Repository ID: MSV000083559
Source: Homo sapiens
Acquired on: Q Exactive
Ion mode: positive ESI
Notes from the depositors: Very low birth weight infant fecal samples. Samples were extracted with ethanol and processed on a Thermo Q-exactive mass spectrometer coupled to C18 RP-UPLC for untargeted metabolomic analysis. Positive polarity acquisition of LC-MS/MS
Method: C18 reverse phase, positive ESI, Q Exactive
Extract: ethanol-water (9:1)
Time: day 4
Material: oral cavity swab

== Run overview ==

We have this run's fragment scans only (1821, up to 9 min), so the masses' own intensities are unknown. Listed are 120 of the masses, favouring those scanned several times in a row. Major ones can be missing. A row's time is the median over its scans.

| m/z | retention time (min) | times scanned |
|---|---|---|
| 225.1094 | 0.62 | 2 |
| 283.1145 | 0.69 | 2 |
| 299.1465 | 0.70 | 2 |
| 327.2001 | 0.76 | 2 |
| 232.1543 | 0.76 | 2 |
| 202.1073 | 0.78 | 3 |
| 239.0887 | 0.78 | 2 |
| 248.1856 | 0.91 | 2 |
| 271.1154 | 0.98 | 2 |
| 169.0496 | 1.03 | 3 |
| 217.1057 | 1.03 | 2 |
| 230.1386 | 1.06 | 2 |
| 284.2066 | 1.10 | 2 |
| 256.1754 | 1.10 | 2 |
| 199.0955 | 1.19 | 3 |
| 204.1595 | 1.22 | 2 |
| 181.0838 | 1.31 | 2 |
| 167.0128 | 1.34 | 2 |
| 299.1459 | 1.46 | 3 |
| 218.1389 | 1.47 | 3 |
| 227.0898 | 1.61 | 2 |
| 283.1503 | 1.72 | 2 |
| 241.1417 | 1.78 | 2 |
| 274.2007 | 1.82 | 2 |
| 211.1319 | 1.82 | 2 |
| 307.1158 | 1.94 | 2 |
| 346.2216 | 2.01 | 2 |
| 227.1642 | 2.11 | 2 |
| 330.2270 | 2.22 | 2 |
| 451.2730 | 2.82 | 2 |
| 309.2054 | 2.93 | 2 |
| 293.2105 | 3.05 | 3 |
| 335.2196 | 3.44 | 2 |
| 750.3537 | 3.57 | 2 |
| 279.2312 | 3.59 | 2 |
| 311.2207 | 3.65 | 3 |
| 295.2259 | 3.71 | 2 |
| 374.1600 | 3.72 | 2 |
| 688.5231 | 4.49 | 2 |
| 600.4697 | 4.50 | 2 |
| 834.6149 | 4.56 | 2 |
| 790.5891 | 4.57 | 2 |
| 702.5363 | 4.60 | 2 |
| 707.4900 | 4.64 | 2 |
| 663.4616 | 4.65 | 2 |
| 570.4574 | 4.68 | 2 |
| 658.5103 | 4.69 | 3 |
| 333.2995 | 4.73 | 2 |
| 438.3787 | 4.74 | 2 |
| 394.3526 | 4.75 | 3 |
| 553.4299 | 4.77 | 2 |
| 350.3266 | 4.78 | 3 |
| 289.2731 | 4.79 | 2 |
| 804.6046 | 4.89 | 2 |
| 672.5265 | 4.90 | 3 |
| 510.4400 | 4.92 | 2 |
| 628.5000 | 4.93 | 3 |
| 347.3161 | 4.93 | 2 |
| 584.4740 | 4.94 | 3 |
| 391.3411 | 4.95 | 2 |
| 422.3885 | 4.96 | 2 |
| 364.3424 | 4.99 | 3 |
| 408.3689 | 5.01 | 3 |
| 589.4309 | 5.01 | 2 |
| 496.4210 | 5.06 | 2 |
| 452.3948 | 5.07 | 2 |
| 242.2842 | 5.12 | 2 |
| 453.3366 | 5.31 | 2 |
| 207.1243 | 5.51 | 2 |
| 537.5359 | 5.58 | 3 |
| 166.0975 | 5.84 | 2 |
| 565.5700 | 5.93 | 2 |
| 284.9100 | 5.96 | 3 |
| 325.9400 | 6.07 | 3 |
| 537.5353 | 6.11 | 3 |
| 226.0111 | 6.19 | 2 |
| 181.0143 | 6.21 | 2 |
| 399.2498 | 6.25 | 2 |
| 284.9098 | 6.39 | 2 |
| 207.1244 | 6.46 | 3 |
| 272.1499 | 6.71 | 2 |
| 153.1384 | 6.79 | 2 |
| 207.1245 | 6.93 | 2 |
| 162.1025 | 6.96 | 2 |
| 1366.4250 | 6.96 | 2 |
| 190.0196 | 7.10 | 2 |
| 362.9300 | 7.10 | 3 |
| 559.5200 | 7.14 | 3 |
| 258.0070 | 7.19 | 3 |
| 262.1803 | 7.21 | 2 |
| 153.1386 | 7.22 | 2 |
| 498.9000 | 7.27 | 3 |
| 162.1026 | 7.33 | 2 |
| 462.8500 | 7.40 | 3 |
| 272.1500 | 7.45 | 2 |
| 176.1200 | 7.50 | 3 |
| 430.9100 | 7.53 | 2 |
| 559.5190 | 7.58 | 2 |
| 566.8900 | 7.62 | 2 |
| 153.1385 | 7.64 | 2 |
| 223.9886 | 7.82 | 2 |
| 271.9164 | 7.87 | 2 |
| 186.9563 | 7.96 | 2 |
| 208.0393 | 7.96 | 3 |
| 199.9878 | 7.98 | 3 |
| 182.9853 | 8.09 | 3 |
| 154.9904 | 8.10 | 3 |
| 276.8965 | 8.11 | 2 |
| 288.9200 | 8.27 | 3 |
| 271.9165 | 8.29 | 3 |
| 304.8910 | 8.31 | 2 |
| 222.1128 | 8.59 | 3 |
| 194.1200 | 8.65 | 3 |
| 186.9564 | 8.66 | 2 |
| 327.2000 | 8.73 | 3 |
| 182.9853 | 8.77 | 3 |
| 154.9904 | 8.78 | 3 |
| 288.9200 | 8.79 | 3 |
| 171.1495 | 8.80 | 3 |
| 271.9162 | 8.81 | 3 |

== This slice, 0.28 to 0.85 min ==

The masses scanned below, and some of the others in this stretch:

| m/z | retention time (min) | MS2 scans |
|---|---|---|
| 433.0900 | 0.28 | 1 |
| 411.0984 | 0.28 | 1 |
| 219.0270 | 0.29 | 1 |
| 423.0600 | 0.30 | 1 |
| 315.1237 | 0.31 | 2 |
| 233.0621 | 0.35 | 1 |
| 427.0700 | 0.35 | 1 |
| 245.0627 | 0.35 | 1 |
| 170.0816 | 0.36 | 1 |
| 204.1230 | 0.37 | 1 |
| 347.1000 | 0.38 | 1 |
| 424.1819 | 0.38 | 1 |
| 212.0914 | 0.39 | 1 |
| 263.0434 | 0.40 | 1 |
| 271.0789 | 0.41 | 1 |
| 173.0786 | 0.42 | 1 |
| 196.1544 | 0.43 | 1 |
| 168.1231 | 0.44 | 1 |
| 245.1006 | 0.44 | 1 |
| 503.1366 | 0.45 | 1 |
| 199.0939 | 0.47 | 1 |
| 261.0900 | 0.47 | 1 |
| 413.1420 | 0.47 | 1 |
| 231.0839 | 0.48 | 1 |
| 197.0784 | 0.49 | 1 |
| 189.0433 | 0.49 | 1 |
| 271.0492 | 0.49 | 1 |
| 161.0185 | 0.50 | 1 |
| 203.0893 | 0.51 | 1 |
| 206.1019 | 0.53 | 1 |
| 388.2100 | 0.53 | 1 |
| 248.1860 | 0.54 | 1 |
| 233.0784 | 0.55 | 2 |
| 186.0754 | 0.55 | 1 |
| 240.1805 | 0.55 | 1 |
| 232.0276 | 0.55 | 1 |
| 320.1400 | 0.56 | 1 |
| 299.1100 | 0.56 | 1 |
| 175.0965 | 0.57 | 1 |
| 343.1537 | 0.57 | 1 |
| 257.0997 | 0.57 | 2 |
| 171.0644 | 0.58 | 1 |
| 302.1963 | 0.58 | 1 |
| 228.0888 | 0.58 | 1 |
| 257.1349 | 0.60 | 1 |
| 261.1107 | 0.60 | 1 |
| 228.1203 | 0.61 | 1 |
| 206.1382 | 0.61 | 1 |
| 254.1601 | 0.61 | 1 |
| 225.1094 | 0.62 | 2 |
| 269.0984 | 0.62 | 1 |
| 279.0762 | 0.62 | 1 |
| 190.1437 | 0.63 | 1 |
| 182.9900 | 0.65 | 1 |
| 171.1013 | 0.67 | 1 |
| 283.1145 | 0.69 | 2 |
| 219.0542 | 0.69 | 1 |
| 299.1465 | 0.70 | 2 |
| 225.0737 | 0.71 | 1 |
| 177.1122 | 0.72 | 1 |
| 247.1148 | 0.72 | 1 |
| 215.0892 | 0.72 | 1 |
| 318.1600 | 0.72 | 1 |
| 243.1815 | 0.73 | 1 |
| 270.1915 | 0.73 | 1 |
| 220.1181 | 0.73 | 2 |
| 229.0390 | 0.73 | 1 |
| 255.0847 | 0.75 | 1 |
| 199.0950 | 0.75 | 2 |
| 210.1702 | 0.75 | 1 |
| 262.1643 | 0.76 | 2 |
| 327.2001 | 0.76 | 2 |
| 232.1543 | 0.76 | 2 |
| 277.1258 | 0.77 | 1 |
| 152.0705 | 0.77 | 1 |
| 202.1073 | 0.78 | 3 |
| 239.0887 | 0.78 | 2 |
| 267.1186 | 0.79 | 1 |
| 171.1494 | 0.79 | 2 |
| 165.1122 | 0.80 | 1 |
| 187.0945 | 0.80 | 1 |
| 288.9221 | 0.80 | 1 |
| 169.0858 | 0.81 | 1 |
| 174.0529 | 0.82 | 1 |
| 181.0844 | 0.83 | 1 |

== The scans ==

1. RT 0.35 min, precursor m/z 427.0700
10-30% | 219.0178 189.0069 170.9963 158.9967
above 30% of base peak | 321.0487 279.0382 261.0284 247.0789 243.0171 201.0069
Reads as metal adduct ion.

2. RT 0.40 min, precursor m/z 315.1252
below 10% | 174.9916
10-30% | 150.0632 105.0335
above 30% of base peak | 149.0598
Best ion formula, uncertain: C14H20NO7+. The selected precursor is its M+1 isotope peak.

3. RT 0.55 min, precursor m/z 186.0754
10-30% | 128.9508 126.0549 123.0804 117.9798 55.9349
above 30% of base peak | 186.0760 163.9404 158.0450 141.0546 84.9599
Composition C8H12NO4+; not identified further. A better scan would help confirm this.

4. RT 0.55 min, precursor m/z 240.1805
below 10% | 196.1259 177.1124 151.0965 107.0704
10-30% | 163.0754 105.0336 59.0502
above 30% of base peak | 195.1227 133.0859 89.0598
[M+NH4]+ of C10H22O5, probably 3,6,9,12-Tetraoxatetradecan-1-ol, CCOCCOCCOCCOCCO.
Structure candidates for C10H22O5 [M+NH4]+, most likely first: 71% 3,6,9,12-Tetraoxatetradecan-1-ol, CCOCCOCCOCCOCCO; 29% none of these
Peak assignments: m/z 195.1227 C8H19O5+; m/z 177.1124 C8H17O4+; m/z 151.0965 C6H15O4+; m/z 107.0704 C4H11O3+; m/z 89.0598 C4H9O2+; m/z 59.0502 C3H7O+

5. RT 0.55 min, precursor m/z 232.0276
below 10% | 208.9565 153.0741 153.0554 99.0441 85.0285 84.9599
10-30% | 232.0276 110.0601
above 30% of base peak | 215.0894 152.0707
[M+H]+ of C8H9NO5S, probably Paracetamol sulfate, CC(=O)Nc1ccc(OS(=O)(=O)O)cc1.
Structure candidates for C8H9NO5S [M+H]+, most likely first: 73% Paracetamol sulfate, CC(=O)Nc1ccc(OS(=O)(=O)O)cc1; 27% none of these
Peak assignments: m/z 232.0276 precursor; m/z 152.0707 C8H10NO2+; m/z 110.0601 C6H8NO+; m/z 85.0285 C4H5O2+

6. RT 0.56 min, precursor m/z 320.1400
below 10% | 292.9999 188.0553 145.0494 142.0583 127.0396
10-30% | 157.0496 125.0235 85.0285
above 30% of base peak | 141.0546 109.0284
Fragments with one fitting formula: 109.0284 C6H5O2+, 85.0285 C4H5O2+. Formula: undetermined. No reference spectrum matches.

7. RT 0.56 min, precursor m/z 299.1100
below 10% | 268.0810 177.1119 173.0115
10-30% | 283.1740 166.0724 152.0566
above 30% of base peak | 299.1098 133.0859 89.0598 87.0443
Best ion formula, uncertain: C12H20NaO7+. A better scan would help confirm this.
Structure candidates for C12H20O7 [M+Na]+, most likely first: 24% Triethyl citrate, CCOC(=O)CC(O)(CC(=O)OCC)C(=O)OCC; 3% 3R-[3R-(3R-Hydroxybutyryloxy)-butyryloxy)buteric acid, CC(O)CC(=O)OC(C)CC(=O)OC(C)CC(=O)O; 73% none of these
Peak assignments: m/z 299.1098 precursor; m/z 177.1119 C8H17O4+; m/z 133.0859 C6H13O3+; m/z 89.0598 C4H9O2+; m/z 87.0443 C4H7O2+

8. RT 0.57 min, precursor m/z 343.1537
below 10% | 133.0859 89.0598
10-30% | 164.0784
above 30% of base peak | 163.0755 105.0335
[M+H]+ of C20H22O5; best candidate, uncertain: Di(propylene glycol) dibenzoate, CC(COCC(C)OC(=O)c1ccccc1)OC(=O)c1ccccc1.
Structure candidates for C20H22O5 [M+H]+, most likely first: 61% Di(propylene glycol) dibenzoate, CC(COCC(C)OC(=O)c1ccccc1)OC(=O)c1ccccc1; 11% 2-(2-benzoyloxypropoxy)propyl benzoate, CC(COC(=O)c1ccccc1)OCC(C)OC(=O)c1ccccc1; 10% 3-(3-benzoyloxypropoxy)propyl benzoate, O=C(OCCCOCCCOC(=O)c1ccccc1)c1ccccc1; 9% 2-(1-benzoyloxypropan-2-yloxy)propyl benzoate, CC(COC(=O)c1ccccc1)OC(C)COC(=O)c1ccccc1; 9% none of these
Peak assignments: m/z 163.0755 C10H11O2+; m/z 105.0335 C7H5O+

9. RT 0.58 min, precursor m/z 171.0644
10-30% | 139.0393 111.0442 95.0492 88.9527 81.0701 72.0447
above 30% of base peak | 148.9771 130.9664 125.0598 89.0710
Composition C8H11O4+; not identified further. May be an in-source fragment.

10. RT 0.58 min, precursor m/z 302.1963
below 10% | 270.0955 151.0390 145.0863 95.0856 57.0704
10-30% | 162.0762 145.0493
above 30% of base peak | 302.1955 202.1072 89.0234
Best ion formula, uncertain: C15H28NO5+. A better scan would help confirm this.
Peak assignments: m/z 302.1955 precursor; m/z 202.1072 C9H16NO4+; m/z 162.0762 C6H12NO4+; m/z 151.0390 C8H7O3+; m/z 145.0863 C7H13O3+; m/z 145.0493 C6H9O4+; m/z 95.0856 C7H11+; m/z 89.0234 C3H5O3+; m/z 57.0704 C4H9+

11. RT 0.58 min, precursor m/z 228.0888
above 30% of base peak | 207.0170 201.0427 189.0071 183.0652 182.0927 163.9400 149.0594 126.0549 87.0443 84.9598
Reads as calcium adduct ion (CaC7H19NO3Na+).

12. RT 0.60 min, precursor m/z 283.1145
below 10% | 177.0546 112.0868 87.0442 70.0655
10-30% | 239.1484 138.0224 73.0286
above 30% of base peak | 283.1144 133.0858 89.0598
Fragments with one fitting formula: 133.0858 C6H13O3+, 112.0868 C5H10N3+, 89.0598 C4H9O2+, 87.0442 C4H7O2+, 73.0286 C3H5O2+, 70.0655 C4H8N+. Possible markers: 133.0858 (polyethylene glycol unit), 89.0598 (polyethylene glycol unit). Formula: undetermined. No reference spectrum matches.

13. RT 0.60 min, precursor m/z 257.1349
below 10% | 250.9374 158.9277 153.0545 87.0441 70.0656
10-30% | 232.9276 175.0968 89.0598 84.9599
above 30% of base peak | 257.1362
Fragments with one fitting formula: 89.0598 C4H9O2+, 87.0441 C4H7O2+. Possible markers: 89.0598 (polyethylene glycol unit). Formula: undetermined. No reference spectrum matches.

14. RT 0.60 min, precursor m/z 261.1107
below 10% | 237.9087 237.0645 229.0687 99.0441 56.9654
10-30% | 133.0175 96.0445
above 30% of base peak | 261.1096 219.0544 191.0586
Reads as calcium adduct ion (CaC7H22N2O4Na+).

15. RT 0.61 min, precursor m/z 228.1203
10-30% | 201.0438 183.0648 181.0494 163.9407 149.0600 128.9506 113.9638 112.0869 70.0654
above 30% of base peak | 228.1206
Best ion formula, uncertain: C9H19NNaO4+. A better scan would help confirm this.

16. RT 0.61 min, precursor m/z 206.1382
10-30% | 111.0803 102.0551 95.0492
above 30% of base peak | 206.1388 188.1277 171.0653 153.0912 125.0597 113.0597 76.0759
[M+H]+ of C9H19NO4; probably Dexpanthenol, CC(C)(CO)C(O)C(=O)NCCCO or a near isomer.
Structure candidates for C9H19NO4 [M+H]+, most likely first: 48% Dexpanthenol, CC(C)(CO)C(O)C(=O)NCCCO; 4% 2,4-dihydroxy-N-(3-hydroxypropyl)-2,3-dimethylbutanamide, CC(CO)C(C)(O)C(=O)NCCCO; 3% CC(C)(CO)C(O)C(=O)OCCCN (in silico); 45% none of these
Peak assignments: m/z 206.1388 precursor; m/z 188.1277 C9H18NO3+; m/z 153.0912 C9H13O2+; m/z 125.0597 C7H9O2+; m/z 113.0597 C6H9O2+; m/z 111.0803 C7H11O+; m/z 102.0551 C4H8NO2+; m/z 95.0492 C6H7O+; m/z 76.0759 C3H10NO+

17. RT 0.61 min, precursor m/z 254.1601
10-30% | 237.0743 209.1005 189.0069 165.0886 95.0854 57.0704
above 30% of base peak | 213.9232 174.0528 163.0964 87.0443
C10H24NO6+; most likely C10H20O6 as [M+NH4]+. No structure assigned.
Peak assignments: m/z 163.0964 C7H15O4+; m/z 95.0854 C7H11+; m/z 87.0443 C4H7O2+; m/z 57.0704 C4H9+

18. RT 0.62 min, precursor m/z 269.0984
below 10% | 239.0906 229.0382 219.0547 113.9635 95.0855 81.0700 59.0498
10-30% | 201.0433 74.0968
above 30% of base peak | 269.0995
Best ion formula, uncertain: C11H18NaO6+. A better scan would help confirm this.

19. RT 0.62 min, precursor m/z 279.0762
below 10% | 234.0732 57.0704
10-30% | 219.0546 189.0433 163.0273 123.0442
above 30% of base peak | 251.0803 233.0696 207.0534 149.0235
Neutral losses: CO to 251.0803, C2H4O2 to 219.0546. Fragments with one fitting formula: 123.0442 C7H7O2+, 57.0704 C4H9+. Formula: undetermined. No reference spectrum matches.

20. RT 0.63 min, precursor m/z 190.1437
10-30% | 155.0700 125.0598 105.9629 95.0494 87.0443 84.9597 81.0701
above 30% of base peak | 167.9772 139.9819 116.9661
C9H20NO3+; most likely C9H16O3 as [M+NH4]+. No structure assigned. Some main peaks are unassigned, so the spectrum may be mixed.

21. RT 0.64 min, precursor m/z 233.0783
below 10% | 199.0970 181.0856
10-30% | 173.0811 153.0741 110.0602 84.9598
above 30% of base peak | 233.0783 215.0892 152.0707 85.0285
Best ion formula, uncertain: C11H14NaO4+. This spectrum alone may not be enough to confirm it. Some main peaks are unassigned, so the spectrum may be mixed.

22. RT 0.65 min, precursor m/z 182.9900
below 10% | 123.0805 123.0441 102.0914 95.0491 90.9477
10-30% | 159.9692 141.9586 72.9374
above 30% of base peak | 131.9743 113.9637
Reads as inorganic or metal-containing ion. A better scan would help confirm this.

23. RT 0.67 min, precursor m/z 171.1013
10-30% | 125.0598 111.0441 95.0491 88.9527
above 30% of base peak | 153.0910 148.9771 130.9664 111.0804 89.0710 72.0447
C9H15O3+; most likely C9H14O3 as [M+H]+. No structure assigned. Some main peaks are unassigned, so the spectrum may be mixed.

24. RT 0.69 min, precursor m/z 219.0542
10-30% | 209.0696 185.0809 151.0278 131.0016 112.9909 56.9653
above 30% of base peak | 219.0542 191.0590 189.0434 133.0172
Reads as calcium adduct ion (CaC7H15O5+).

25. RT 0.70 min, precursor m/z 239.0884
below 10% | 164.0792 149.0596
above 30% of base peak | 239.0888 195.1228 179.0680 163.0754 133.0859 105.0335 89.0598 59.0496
Best ion formula, uncertain: C10H16NaO5+. A better scan would help confirm this.
Peak assignments: m/z 239.0888 precursor; m/z 179.0680 C8H12NaO3+; m/z 163.0754 C10H11O2+; m/z 149.0596 C9H9O2+; m/z 133.0859 C6H13O3+; m/z 105.0335 C7H5O+; m/z 89.0598 C4H9O2+; m/z 59.0496 C3H7O+

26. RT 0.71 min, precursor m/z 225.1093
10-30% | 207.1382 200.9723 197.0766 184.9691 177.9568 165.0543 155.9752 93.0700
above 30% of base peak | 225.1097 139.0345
C10H18NaO4+; most likely C10H18O4 as [M+Na]+. No structure assigned.

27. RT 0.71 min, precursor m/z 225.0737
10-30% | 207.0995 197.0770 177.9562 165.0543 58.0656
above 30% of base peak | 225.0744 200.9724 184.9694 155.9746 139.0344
Best ion formula, uncertain: C9H14NaO5+. A better scan would help confirm this.

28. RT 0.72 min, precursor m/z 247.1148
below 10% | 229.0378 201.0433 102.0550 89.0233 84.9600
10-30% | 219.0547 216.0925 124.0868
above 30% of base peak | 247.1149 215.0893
Best ion formula, uncertain: C9H20NaO6+. A better scan would help confirm this.
Peak assignments: m/z 247.1149 precursor; m/z 215.0893 C8H16NaO5+; m/z 89.0233 C3H5O3+

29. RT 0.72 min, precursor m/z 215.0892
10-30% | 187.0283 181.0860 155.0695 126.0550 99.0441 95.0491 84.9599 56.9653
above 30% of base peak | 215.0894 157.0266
Best ion formula, uncertain: C8H16NaO5+. This spectrum alone may not be enough to confirm it.

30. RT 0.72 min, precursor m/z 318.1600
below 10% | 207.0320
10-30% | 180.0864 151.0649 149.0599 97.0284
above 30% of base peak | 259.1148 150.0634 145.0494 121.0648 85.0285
Fragments with one fitting formula: 121.0648 C8H9O+, 97.0284 C5H5O2+, 85.0285 C4H5O2+. Formula: undetermined. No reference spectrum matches.

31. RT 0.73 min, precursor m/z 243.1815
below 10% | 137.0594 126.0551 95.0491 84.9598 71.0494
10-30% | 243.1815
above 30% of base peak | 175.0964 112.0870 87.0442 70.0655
Fragments with one fitting formula: 112.0870 C5H10N3+, 70.0655 C4H8N+. Possible markers: 70.0655 (proline immonium). Tentative formulas, best first: C11H23N4O2+, score 0.29. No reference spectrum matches.

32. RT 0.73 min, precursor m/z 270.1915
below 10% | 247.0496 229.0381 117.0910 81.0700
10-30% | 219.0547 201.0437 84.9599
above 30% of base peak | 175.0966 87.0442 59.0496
Best ion formula, uncertain: C11H28NO6+.
Peak assignments: m/z 175.0966 C8H15O4+; m/z 117.0910 C6H13O2+; m/z 87.0442 C4H7O2+; m/z 81.0700 C6H9+; m/z 59.0496 C3H7O+

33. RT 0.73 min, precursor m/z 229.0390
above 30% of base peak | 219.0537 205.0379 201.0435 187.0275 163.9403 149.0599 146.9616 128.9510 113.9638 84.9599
Reads as calcium adduct ion (CaC9H12NO2Na+).

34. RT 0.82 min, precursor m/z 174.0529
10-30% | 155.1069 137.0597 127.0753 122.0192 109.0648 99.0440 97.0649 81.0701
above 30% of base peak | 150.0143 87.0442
Best ion formula, uncertain: C8H9NNaO2+. Another ion of the same compound would help confirm this.
Peak assignments: m/z 137.0597 C8H9O2+; m/z 109.0648 C7H9O+; m/z 99.0440 C5H7O2+; m/z 97.0649 C6H9O+; m/z 87.0442 C4H7O2+; m/z 81.0701 C6H9+

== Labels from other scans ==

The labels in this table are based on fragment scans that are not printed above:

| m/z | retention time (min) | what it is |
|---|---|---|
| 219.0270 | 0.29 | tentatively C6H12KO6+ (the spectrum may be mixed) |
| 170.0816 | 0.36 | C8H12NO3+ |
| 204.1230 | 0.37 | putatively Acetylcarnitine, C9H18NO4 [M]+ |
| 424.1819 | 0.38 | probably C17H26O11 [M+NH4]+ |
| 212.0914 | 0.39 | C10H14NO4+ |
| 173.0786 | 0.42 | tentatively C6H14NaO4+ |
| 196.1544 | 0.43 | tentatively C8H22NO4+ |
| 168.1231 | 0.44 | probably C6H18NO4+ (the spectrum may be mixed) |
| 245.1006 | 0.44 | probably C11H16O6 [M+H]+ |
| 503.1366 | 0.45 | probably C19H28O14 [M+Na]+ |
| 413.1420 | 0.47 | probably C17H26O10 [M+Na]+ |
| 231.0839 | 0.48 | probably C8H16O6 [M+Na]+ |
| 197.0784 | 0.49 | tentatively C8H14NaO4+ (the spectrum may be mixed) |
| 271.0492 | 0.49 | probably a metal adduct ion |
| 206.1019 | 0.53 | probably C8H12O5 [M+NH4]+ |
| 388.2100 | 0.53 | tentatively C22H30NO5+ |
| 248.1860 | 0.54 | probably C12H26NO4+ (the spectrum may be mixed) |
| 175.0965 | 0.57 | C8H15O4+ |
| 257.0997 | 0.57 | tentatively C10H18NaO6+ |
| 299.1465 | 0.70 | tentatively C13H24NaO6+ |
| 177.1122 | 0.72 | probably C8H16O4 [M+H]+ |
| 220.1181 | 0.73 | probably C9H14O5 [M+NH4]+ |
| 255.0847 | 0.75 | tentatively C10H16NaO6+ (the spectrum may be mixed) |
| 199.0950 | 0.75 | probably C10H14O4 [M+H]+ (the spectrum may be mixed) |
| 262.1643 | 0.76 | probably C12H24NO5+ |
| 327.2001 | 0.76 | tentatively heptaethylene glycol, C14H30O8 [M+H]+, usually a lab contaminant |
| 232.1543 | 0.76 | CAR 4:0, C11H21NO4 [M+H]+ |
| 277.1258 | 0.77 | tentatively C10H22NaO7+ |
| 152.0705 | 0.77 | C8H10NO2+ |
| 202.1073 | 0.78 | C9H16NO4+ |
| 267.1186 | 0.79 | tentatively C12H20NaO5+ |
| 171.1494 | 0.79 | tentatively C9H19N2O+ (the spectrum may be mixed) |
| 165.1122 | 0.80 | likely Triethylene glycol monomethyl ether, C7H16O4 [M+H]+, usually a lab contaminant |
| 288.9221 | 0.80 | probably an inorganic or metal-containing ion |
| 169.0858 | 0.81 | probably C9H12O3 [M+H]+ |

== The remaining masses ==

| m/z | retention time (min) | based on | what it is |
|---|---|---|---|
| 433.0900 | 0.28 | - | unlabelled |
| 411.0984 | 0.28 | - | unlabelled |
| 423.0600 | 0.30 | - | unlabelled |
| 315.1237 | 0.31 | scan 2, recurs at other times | perhaps an isotope peak of C14H20NO7+ (perhaps background, or a peak's tail) |
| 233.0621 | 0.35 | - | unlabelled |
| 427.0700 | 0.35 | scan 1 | probably a metal adduct ion |
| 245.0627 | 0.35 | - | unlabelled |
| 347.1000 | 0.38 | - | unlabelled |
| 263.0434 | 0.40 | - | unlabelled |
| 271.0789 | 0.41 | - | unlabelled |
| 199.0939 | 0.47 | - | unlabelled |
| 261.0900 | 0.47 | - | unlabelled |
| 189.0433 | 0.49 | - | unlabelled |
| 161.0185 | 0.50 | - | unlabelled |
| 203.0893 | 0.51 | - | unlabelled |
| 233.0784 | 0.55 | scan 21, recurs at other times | tentatively C11H14NaO4+ (the spectrum may be mixed) (perhaps background, or a peak's tail) |
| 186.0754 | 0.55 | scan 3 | probably C8H12NO4+ |
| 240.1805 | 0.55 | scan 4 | likely 3,6,9,12-Tetraoxatetradecan-1-ol, C10H22O5 [M+NH4]+, usually a lab contaminant |
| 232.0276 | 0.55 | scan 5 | likely Paracetamol sulfate, C8H9NO5S [M+H]+ |
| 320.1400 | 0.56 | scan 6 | unlabelled |
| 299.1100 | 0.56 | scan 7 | tentatively C12H20NaO7+ |
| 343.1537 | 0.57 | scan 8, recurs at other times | tentatively Di(propylene glycol) dibenzoate, C20H22O5 [M+H]+, usually a lab contaminant (perhaps background, or a peak's tail) |
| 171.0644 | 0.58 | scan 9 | probably C8H11O4+ |
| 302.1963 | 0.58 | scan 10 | tentatively C15H28NO5+ |
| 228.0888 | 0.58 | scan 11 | probably a calcium adduct ion |
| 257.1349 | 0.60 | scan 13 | unlabelled |
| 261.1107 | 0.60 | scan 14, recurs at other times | probably a calcium adduct ion (perhaps background, or a peak's tail) |
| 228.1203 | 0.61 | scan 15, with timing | probably [M+Na]+ of the molecule that gives 206.1382 (likely Dexpanthenol or an isomer) |
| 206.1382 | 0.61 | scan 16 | likely Dexpanthenol or an isomer, C9H19NO4 [M+H]+ |
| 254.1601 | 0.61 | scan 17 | probably C10H20O6 [M+NH4]+ |
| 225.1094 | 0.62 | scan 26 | probably C10H18O4 [M+Na]+ |
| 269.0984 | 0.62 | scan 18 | tentatively C11H18NaO6+ |
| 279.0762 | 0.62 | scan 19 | unlabelled |
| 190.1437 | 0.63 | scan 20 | probably C9H16O3 [M+NH4]+ (the spectrum may be mixed) |
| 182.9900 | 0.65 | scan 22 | probably an inorganic or metal-containing ion |
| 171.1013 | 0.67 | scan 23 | probably C9H14O3 [M+H]+ (the spectrum may be mixed) |
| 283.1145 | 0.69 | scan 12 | unlabelled |
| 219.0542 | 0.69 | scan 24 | probably a calcium adduct ion |
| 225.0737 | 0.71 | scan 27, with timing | probably [M+Na]+ of the molecule that gives 220.1181 (C9H14O5) |
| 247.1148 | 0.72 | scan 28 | tentatively C9H20NaO6+ |
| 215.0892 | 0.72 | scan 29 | tentatively C8H16NaO5+ |
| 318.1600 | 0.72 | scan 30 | unlabelled |
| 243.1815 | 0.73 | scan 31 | unlabelled |
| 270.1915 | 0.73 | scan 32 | tentatively C11H28NO6+ |
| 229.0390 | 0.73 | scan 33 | probably a calcium adduct ion |
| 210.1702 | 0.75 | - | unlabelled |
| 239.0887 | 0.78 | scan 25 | tentatively C10H16NaO5+ |
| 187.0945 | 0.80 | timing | probably [M+Na]+ of the molecule that gives 165.1122 (likely Triethylene glycol monomethyl ether), usually a lab contaminant |
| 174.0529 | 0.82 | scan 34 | tentatively C8H9NNaO2+ |
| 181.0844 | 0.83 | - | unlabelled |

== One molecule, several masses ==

- At 0.61 min, 2 masses probably come from one molecule, likely Dexpanthenol or an isomer (C9H19NO4): 206.1382 [M+H]+ and 228.1203 [M+Na]+.
- At 0.73 min, 2 masses probably come from one molecule, C9H14O5: 220.1181 [M+NH4]+ and 225.0737 [M+Na]+.
- At 0.80 min, 2 masses probably come from one molecule, likely Triethylene glycol monomethyl ether (C7H16O4), usually a lab contaminant: 165.1122 [M+H]+ and 187.0945 [M+Na]+.